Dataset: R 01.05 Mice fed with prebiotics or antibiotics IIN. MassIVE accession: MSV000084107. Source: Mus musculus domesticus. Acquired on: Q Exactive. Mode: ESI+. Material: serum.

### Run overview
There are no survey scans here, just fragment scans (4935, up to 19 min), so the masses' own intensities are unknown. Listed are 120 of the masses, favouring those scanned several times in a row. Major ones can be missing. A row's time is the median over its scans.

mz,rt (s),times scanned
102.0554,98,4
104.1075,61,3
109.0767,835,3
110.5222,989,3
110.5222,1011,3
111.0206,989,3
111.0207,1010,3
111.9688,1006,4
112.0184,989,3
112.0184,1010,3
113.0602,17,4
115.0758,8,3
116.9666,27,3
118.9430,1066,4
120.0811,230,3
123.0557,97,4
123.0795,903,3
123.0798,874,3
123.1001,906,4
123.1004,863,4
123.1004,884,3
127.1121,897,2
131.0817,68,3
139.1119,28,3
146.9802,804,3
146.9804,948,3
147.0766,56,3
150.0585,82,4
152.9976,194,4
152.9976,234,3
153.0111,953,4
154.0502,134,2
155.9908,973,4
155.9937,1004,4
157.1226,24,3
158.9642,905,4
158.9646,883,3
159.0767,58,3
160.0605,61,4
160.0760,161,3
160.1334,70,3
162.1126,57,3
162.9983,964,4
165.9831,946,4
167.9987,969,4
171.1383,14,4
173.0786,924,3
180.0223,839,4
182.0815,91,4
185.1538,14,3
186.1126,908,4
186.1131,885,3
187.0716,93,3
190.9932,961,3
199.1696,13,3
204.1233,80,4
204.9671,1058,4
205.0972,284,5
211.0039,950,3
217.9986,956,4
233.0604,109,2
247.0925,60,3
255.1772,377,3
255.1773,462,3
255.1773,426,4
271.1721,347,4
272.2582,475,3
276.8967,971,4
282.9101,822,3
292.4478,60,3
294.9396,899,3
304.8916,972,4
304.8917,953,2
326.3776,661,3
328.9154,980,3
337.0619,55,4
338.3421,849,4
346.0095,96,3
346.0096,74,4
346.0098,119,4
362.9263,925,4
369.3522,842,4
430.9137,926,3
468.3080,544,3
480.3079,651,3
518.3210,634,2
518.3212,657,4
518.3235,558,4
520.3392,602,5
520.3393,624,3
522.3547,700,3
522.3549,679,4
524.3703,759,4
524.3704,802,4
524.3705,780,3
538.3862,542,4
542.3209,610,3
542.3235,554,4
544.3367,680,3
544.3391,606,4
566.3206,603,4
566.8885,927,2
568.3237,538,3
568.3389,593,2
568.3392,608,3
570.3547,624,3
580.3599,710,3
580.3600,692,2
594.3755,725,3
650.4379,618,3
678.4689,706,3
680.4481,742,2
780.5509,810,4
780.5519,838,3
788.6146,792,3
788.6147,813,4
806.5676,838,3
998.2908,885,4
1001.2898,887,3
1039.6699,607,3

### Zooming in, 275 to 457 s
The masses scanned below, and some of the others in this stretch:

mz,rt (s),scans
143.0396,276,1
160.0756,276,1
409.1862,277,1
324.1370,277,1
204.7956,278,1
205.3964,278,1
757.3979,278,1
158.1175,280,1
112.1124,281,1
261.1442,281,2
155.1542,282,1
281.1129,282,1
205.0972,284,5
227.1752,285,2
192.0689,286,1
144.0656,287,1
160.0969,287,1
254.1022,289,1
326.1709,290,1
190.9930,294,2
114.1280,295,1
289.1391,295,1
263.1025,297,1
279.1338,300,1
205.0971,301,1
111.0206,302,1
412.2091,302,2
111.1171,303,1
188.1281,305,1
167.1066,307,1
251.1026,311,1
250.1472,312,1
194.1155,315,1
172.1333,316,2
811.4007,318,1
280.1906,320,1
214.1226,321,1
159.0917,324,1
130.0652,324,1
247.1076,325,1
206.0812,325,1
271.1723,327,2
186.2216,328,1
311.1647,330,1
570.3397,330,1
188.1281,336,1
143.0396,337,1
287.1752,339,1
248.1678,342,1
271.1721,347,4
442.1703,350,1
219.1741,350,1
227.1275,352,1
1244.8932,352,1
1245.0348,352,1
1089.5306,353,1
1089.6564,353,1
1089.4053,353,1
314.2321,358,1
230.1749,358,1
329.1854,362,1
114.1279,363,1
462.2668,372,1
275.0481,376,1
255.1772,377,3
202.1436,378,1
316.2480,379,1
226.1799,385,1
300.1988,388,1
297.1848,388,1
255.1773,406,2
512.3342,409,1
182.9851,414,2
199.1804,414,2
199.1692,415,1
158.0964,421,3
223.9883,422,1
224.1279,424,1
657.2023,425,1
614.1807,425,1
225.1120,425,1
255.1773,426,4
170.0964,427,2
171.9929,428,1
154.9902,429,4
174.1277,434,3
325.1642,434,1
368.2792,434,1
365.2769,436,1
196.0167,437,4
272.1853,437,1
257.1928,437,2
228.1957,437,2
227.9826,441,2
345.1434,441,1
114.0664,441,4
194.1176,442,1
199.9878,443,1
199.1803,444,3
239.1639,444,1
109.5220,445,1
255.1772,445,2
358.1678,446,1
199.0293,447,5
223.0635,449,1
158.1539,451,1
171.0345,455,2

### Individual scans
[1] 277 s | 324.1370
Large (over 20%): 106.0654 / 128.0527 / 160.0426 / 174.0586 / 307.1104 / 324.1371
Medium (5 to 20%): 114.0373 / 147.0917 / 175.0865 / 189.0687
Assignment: Ion formula C15H22N3O3S+; adduct and structure open.
Peaks:
  106.0654 = C7H8N+
  114.0373 = C5H8NS+
  128.0527 = C6H10NS+
  147.0917 = C9H11N2+
  160.0426 = C6H10NO2S+
  174.0586 = C7H12NO2S+
  175.0865 = C10H11N2O+
  324.1371 = C15H22N3O3S+ precursor

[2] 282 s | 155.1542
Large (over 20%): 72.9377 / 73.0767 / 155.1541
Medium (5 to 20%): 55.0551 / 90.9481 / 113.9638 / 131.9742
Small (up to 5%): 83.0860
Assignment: Ion formula C9H19N2+; adduct and structure open. Class: Organonitrogen compounds.
Peaks:
  55.0551 = C4H7+
  73.0767 = C3H9N2+
  83.0860 = C6H11+
  155.1541 = C9H19N2+ precursor

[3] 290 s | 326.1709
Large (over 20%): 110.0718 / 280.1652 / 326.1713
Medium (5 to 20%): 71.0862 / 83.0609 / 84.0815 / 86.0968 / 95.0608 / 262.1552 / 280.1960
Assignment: Ion C15H24N3O5+, likely [M+H]+ of C15H23N3O5; structure open.
Candidates for C15H23N3O5 [M+H]+, with the chance of each:
  O=C(O)CCCCCCCC(=O)NC(Cc1cnc[nH]1)C(=O)O (in silico) (15%)
  something else (85%)
Peaks:
  71.0862 = C5H11+
  83.0609 = C4H7N2+
  84.0815 = C5H10N+
  86.0968 = C5H12N+
  95.0608 = C5H7N2+
  110.0718 = C5H8N3+
  262.1552 = C14H20N3O2+
  280.1652 = C14H22N3O3+
  326.1713 = C15H24N3O5+ precursor

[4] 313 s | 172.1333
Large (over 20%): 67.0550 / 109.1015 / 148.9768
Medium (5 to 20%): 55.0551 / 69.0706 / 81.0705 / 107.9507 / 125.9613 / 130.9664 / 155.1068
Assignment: Ion C9H18NO2+, likely [M+NH4]+ of C9H14O2; structure open.
Peaks:
  55.0551 = C4H7+
  67.0550 = C5H7+
  69.0706 = C5H9+
  81.0705 = C6H9+
  109.1015 = C8H13+
  155.1068 = C9H15O2+

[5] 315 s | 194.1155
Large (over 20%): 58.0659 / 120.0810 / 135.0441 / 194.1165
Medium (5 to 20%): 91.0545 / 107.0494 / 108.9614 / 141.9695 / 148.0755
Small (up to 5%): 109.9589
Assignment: Ion formula C9H17NNaO2+; adduct and structure open. This ion alone may not settle the call.
Peaks:
  58.0659 = C3H8N+
  91.0545 = C7H7+
  107.0494 = C7H7O+
  120.0810 = C8H10N+
  194.1165 = C9H17NNaO2+ precursor

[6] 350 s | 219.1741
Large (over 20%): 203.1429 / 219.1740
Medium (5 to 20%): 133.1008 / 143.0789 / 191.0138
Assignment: Ion formula C15H23O+; adduct and structure open.
Peaks:
  133.1008 = C10H13+
  203.1429 = C14H19O+
  219.1740 = C15H23O+ precursor

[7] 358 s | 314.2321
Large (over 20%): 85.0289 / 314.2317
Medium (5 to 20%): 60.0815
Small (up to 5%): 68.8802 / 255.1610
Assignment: Ion formula C17H32NO4+; adduct and structure open. Class: Fatty Acyls.
Peaks:
  60.0815 = C3H10N+
  85.0289 = C4H5O2+
  314.2317 = C17H32NO4+ precursor

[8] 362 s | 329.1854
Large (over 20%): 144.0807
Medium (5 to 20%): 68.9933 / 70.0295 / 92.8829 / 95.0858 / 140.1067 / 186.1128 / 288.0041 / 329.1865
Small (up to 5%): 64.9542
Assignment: Ion C19H25N2O3+, likely [M+H]+ of C19H24N2O3; structure open.
Peaks:
  70.0295 = C3H4NO+
  95.0858 = C7H11+
  140.1067 = C8H14NO+
  144.0807 = C10H10N+
  186.1128 = C9H16NO3+
  329.1865 = C19H25N2O3+ precursor

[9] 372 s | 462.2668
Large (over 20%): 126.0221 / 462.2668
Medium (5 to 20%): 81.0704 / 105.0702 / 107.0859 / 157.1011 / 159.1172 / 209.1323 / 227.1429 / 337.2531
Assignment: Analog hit: (((7a,12b)-7,12-dihydroxy-24-oxocholan-24-yl)amino)ethanesulfonic acid | CC(CCC(=O)NCCS(=O)(=O)O)C1CCC2C3C(O)CC4CCCCC4(C)C3CC(O)C12C | [M+H-2H2O]+ | delta -2.0157 | -H2. Ion formula C26H40NO4S+.
Peaks:
  81.0704 = C6H9+
  105.0702 = C8H9+
  107.0859 = C8H11+
  126.0221 = C2H8NO3S+
  157.1011 = C12H13+
  159.1172 = C12H15+
  209.1323 = C16H17+
  227.1429 = C16H19O+
  337.2531 = C24H33O+
  462.2668 = C26H40NO4S+ precursor

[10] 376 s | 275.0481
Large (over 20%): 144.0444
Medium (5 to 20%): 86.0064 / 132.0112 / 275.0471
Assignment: Ion C13H11N2O3S+, likely [M+H]+ of C13H10N2O3S; structure open.
Candidates for C13H10N2O3S [M+H]+, with the chance of each:
  Indolokine A4, O=C(C1=NC(C(=O)O)CS1)c1c[nH]c2ccccc12 (49%)
  something else (51%)
Peaks:
  86.0064 = C3H4NS+
  132.0112 = C4H6NO2S+
  144.0444 = C9H6NO+
  275.0471 = C13H11N2O3S+ precursor

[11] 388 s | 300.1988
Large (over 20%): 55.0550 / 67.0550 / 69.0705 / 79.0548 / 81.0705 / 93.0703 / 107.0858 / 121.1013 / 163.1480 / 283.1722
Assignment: Ion formula C16H30NO2S+; adduct and structure open.
Peaks:
  55.0550 = C4H7+
  67.0550 = C5H7+
  69.0705 = C5H9+
  79.0548 = C6H7+
  81.0705 = C6H9+
  93.0703 = C7H9+
  107.0858 = C8H11+
  121.1013 = C9H13+
  163.1480 = C12H19+
  283.1722 = C16H27O2S+

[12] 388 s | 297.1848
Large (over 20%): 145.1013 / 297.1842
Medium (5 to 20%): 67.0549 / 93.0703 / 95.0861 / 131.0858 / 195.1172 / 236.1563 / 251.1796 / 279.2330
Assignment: Ion formula C20H25O2+; adduct and structure open.
Peaks:
  67.0549 = C5H7+
  93.0703 = C7H9+
  95.0861 = C7H11+
  131.0858 = C10H11+
  145.1013 = C11H13+
  195.1172 = C15H15+
  236.1563 = C18H20+•
  251.1796 = C19H23+
  297.1842 = C20H25O2+ precursor

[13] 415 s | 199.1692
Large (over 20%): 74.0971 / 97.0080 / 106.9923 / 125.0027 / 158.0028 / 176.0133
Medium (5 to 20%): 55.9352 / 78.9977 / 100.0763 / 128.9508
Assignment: Best ion formula, uncertain: C12H23O2+. This spectrum alone may not be enough to confirm it. Much of the strong signal is not assigned to this ion.

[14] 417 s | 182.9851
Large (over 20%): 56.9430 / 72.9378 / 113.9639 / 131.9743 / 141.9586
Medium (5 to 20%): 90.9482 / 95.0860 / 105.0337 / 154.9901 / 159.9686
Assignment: Reads as inorganic or metal-containing ion.

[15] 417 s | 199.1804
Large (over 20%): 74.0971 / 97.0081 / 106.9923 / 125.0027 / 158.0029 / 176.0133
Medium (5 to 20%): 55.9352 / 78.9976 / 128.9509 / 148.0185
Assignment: Best ion formula, uncertain: C11H23N2O+. A better scan would help confirm this. Much of the strong signal is not assigned to this ion.

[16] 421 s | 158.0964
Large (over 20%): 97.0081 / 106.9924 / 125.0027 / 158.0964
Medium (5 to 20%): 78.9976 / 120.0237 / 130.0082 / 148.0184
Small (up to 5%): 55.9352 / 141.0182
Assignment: Best ion formula, uncertain: C11H12N+. Possibly formed in the source. Much of the strong signal is not assigned to this ion.

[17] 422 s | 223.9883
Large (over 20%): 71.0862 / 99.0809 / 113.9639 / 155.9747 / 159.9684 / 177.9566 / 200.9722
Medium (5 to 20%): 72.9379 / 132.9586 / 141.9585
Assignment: Reads as inorganic or metal-containing ion.

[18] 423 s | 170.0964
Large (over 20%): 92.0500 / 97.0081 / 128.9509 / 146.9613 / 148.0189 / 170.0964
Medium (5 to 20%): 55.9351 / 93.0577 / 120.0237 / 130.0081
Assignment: Best ion formula, uncertain: C12H12N+. Much of the strong signal is not assigned to this ion.

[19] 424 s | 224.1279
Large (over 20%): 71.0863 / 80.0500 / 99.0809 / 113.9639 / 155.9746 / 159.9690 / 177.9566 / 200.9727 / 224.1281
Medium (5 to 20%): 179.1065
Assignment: Best ion formula, uncertain: C12H18NO3+.

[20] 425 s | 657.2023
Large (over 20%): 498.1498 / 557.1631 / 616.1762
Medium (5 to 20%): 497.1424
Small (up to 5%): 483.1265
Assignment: Ranked ion formulas (unconfirmed): C42H29N2O6+, score 0.15. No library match.

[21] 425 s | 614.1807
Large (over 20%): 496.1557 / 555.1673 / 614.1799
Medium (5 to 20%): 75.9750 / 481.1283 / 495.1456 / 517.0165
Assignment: Ranked ion formulas (unconfirmed): C37H28NO8+, score 0.14. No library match.

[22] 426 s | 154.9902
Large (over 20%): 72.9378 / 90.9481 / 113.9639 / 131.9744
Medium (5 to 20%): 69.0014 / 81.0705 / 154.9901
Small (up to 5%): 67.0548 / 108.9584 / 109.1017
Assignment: Reads as inorganic or metal-containing ion.

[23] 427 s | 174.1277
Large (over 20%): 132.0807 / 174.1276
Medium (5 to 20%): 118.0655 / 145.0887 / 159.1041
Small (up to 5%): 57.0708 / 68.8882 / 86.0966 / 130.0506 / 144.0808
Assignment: Likely 2,2,4-Trimethyl-1,2-dihydroquinoline, CC1=CC(C)(C)Nc2ccccc21 (C12H15N, [M+H]+). Class: Quinolines and derivatives.
Candidates for C12H15N [M+H]+, with the chance of each:
  2,2,4-Trimethyl-1,2-dihydroquinoline, CC1=CC(C)(C)Nc2ccccc21 (86%)
  something else (14%)
Peaks:
  57.0708 = C4H9+
  86.0966 = C5H12N+
  118.0655 = C8H8N+
  132.0807 = C9H10N+
  144.0808 = C10H10N+
  145.0887 = C10H11N+•
  159.1041 = C11H13N+•
  174.1276 = C12H16N+ precursor

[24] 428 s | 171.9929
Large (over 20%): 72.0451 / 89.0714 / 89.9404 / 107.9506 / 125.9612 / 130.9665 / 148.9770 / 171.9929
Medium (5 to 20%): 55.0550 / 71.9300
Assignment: Reads as inorganic or metal-containing ion.

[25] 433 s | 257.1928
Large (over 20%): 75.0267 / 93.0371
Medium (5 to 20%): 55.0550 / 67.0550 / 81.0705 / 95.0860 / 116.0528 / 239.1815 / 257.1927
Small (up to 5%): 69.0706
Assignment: Reads as aluminium adduct ion (AlC13H28NO2+).

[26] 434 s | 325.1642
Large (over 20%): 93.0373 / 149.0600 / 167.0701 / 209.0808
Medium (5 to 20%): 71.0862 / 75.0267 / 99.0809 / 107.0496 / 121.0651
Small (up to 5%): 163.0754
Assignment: Best ion formula, uncertain: C17H25O6+.
Candidates for C17H24O6 [M+H]+, with the chance of each:
  CCC(C)(C)C(=O)OCCC(=O)OC1C2CC3C(=O)OC1C3C2 (9%)
  CCC(C)(C)C(=O)OC1C2OC(=O)C3C2CC1C3(C)C(=O)OC (4%)
  CCC(C)(C)C(=O)OC12CC3CC(C(=O)O)(CC(C1)C(=O)O3)C2 (4%)
  something else (83%)
Peaks:
  71.0862 = C5H11+
  99.0809 = C6H11O+
  107.0496 = C7H7O+
  121.0651 = C8H9O+
  149.0600 = C9H9O2+
  163.0754 = C10H11O2+
  167.0701 = C9H11O3+
  209.0808 = C11H13O4+

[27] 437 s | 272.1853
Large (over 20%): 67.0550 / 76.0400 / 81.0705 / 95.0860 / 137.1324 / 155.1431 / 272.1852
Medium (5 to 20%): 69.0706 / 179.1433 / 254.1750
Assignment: A weak lead: FA 12:1;O amide of glycine, C14H25NO4, [M+H]+.
Peaks:
  67.0550 = C5H7+
  69.0706 = C5H9+
  76.0400 = C2H6NO2+
  81.0705 = C6H9+
  95.0860 = C7H11+
  137.1324 = C10H17+
  155.1431 = C10H19O+
  179.1433 = C12H19O+
  254.1750 = C14H24NO3+
  272.1852 = C14H26NO4+ precursor

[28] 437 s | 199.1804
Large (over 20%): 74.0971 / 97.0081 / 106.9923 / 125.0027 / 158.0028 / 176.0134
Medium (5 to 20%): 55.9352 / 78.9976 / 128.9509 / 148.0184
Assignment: Best ion formula, uncertain: C11H23N2O+. Much of the strong signal is not assigned to this ion.

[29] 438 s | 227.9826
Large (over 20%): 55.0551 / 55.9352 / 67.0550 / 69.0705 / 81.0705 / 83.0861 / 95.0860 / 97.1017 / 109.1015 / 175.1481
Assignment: No confident formula. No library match.

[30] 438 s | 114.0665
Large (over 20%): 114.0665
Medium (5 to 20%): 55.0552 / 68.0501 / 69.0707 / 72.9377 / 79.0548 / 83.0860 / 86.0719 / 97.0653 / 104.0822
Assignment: Ion formula C4H8N3O+; adduct and structure open.

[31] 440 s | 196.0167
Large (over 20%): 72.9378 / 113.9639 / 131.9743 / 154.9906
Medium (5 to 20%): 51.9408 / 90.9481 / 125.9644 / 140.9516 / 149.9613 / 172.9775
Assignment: Reads as inorganic or metal-containing ion.

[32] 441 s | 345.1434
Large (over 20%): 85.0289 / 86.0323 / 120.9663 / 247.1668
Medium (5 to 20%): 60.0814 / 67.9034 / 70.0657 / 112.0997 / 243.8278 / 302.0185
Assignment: Best ion formula, uncertain: C14H27NaO6P+. A better scan would help confirm this.

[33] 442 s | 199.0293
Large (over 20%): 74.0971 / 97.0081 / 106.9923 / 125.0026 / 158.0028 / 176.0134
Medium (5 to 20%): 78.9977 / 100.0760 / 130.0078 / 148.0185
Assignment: No confident formula. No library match.

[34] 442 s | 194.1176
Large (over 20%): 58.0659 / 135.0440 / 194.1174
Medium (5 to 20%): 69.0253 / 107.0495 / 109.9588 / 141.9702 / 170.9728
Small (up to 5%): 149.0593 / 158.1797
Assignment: [M]+ of C11H16NO2; best candidate, uncertain: (4-carboxyphenyl)methyl-trimethylazanium, C[N+](C)(C)Cc1ccc(C(=O)O)cc1.
Candidates for C11H16NO2 [M]+, with the chance of each:
  (4-carboxyphenyl)methyl-trimethylazanium, C[N+](C)(C)Cc1ccc(C(=O)O)cc1 (55%)
  (3-carboxyphenyl)methyl-trimethylazanium, C[N+](C)(C)Cc1cccc(C(=O)O)c1 (6%)
  something else (39%)
Peaks:
  58.0659 = C3H8N+
  107.0495 = C7H7O+
  135.0440 = C8H7O2+
  149.0593 = C9H9O2+
  194.1174 = C11H16NO2+ precursor

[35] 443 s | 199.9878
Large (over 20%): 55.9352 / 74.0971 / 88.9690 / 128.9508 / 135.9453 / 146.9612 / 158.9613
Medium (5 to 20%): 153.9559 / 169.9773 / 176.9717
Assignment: Reads as inorganic or metal-containing ion.

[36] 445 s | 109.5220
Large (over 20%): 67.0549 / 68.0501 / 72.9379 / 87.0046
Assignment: Reads as inorganic or metal-containing ion. A better scan would help confirm this.

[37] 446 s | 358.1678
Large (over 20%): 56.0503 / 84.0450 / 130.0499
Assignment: Ranked ion formulas (unconfirmed): C17H28NO5S+, score 0.83. Under C17H28NO5S+: fragments: 130.0499 C5H8NO3+, 84.0450 C4H6NO+, 56.0503 C3H6N+. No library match.

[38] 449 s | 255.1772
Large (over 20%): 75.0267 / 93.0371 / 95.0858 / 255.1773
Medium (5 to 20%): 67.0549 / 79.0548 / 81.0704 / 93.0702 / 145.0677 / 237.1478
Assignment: Ranked ion formulas (unconfirmed): C15H27OS+, score 0.59. Under C15H27OS+: fragments: 145.0677 C7H13OS+, 95.0858 C7H11+, 93.0702 C7H9+, 93.0371 C3H9OS+, 81.0704 C6H9+, 79.0548 C6H7+, 75.0267 C3H7S+, 67.0549 C5H7+. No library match.

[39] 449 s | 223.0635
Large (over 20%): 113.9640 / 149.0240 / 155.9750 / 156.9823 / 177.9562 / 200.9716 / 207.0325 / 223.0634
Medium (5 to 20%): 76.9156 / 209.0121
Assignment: Reads as inorganic or metal-containing ion. A better scan would help confirm this.

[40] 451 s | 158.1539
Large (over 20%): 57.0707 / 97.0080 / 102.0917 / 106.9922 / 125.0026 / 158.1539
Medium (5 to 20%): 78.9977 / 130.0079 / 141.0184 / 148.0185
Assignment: Ion C9H20NO+, likely [M+H]+ of C9H19NO; structure open.

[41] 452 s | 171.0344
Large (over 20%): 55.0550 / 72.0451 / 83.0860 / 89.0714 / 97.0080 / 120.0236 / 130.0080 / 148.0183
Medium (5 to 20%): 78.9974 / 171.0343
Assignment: No confident formula. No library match.

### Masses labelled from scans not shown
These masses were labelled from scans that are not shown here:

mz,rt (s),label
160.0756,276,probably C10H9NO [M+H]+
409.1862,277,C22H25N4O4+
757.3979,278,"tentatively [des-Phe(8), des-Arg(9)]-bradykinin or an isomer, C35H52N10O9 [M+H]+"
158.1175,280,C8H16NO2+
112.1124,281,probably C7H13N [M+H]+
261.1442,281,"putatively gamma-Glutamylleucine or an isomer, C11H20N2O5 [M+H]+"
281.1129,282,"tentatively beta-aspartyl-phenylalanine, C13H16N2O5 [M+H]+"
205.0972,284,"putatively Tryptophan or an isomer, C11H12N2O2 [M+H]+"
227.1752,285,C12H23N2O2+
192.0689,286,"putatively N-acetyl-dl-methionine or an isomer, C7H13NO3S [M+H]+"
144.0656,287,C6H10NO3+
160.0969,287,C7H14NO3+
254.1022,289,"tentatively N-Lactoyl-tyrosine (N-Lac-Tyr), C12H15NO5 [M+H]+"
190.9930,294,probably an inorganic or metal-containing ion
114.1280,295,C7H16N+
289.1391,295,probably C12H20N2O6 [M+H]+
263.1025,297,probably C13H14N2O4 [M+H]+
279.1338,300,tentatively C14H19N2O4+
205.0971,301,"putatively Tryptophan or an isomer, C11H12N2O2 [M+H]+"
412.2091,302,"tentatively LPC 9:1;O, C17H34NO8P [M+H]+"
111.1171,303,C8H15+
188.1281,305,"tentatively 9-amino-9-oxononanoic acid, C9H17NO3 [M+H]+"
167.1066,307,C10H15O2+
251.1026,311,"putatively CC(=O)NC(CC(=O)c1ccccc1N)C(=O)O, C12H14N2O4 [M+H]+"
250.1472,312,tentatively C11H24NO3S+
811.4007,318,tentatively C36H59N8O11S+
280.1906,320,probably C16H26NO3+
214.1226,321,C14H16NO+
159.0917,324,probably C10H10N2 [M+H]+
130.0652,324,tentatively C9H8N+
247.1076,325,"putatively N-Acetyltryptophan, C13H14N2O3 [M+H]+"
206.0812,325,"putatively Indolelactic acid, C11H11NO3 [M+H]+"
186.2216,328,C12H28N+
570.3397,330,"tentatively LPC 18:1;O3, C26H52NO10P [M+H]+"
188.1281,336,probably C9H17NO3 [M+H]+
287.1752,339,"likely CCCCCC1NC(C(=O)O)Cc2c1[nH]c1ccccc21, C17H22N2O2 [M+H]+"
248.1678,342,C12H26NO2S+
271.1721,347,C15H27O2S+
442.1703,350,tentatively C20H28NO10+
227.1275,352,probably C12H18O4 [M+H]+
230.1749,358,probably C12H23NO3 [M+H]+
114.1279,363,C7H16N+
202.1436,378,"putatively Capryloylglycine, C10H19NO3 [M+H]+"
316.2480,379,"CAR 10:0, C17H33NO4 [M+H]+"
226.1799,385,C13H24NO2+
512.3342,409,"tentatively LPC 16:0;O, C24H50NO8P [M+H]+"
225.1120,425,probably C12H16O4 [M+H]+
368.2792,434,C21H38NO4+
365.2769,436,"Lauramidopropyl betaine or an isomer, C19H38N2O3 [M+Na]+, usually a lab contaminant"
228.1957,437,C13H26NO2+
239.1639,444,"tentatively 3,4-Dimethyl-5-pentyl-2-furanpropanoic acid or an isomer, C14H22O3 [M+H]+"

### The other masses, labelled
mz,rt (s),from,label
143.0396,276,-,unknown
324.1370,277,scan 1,C15H22N3O3S+
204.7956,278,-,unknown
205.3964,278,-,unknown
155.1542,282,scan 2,C9H19N2+
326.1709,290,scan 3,probably C15H23N3O5 [M+H]+
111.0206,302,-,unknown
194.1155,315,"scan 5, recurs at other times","probably C9H17NNaO2+ (perhaps background, or a peak's tail)"
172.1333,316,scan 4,probably C9H14O2 [M+NH4]+
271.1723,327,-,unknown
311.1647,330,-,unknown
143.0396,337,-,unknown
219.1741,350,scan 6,C15H23O+
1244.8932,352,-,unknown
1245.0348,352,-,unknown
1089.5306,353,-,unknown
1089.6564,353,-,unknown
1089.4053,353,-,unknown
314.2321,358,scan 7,C17H32NO4+
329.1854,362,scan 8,probably C19H24N2O3 [M+H]+
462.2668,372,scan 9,C26H40NO4S+
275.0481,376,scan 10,probably C13H10N2O3S [M+H]+
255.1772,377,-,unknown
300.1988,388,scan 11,C16H30NO2S+
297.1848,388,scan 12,C20H25O2+
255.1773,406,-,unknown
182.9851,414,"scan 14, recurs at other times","probably an inorganic or metal-containing ion (perhaps background, or a peak's tail)"
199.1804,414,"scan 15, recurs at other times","tentatively C11H23N2O+ (the spectrum may be mixed) (perhaps background, or a peak's tail)"
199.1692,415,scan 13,tentatively C12H23O2+ (the spectrum may be mixed)
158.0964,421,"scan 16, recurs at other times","tentatively C11H12N+ (the spectrum may be mixed) (perhaps background, or a peak's tail)"
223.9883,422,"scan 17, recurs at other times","probably an inorganic or metal-containing ion (perhaps background, or a peak's tail)"
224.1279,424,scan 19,tentatively C12H18NO3+
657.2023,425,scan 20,unknown
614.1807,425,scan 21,unknown
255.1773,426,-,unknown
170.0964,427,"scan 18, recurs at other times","tentatively C12H12N+ (the spectrum may be mixed) (perhaps background, or a peak's tail)"
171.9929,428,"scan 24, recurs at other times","probably an inorganic or metal-containing ion (perhaps background, or a peak's tail)"
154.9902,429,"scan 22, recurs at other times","probably an inorganic or metal-containing ion (perhaps background, or a peak's tail)"
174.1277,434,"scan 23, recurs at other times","likely 2,2,4-Trimethyl-1,2-dihydroquinoline, C12H15N [M+H]+, usually a lab contaminant (perhaps background, or a peak's tail)"
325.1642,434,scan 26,tentatively C17H25O6+
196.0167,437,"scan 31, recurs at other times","probably an inorganic or metal-containing ion (perhaps background, or a peak's tail)"
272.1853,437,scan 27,"tentatively FA 12:1;O amide of glycine, C14H25NO4 [M+H]+"
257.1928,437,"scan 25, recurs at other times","probably an aluminium adduct ion (perhaps background, or a peak's tail)"
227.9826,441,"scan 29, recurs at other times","unknown (perhaps background, or a peak's tail)"
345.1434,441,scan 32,tentatively C14H27NaO6P+
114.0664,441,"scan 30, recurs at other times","probably C4H8N3O+ (perhaps background, or a peak's tail)"
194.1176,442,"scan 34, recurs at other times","tentatively (4-carboxyphenyl)methyl-trimethylazanium, C11H16NO2 [M]+, usually a lab contaminant (perhaps background, or a peak's tail)"
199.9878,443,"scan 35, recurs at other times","probably an inorganic or metal-containing ion (perhaps background, or a peak's tail)"
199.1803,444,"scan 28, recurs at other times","tentatively C11H23N2O+ (the spectrum may be mixed) (perhaps background, or a peak's tail)"
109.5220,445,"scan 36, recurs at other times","probably an inorganic or metal-containing ion (perhaps background, or a peak's tail)"
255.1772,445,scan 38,unknown
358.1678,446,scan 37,unknown
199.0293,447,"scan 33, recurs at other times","unknown (perhaps background, or a peak's tail)"
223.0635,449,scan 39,probably an inorganic or metal-containing ion
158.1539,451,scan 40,probably C9H19NO [M+H]+
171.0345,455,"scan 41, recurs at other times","unknown (perhaps background, or a peak's tail)"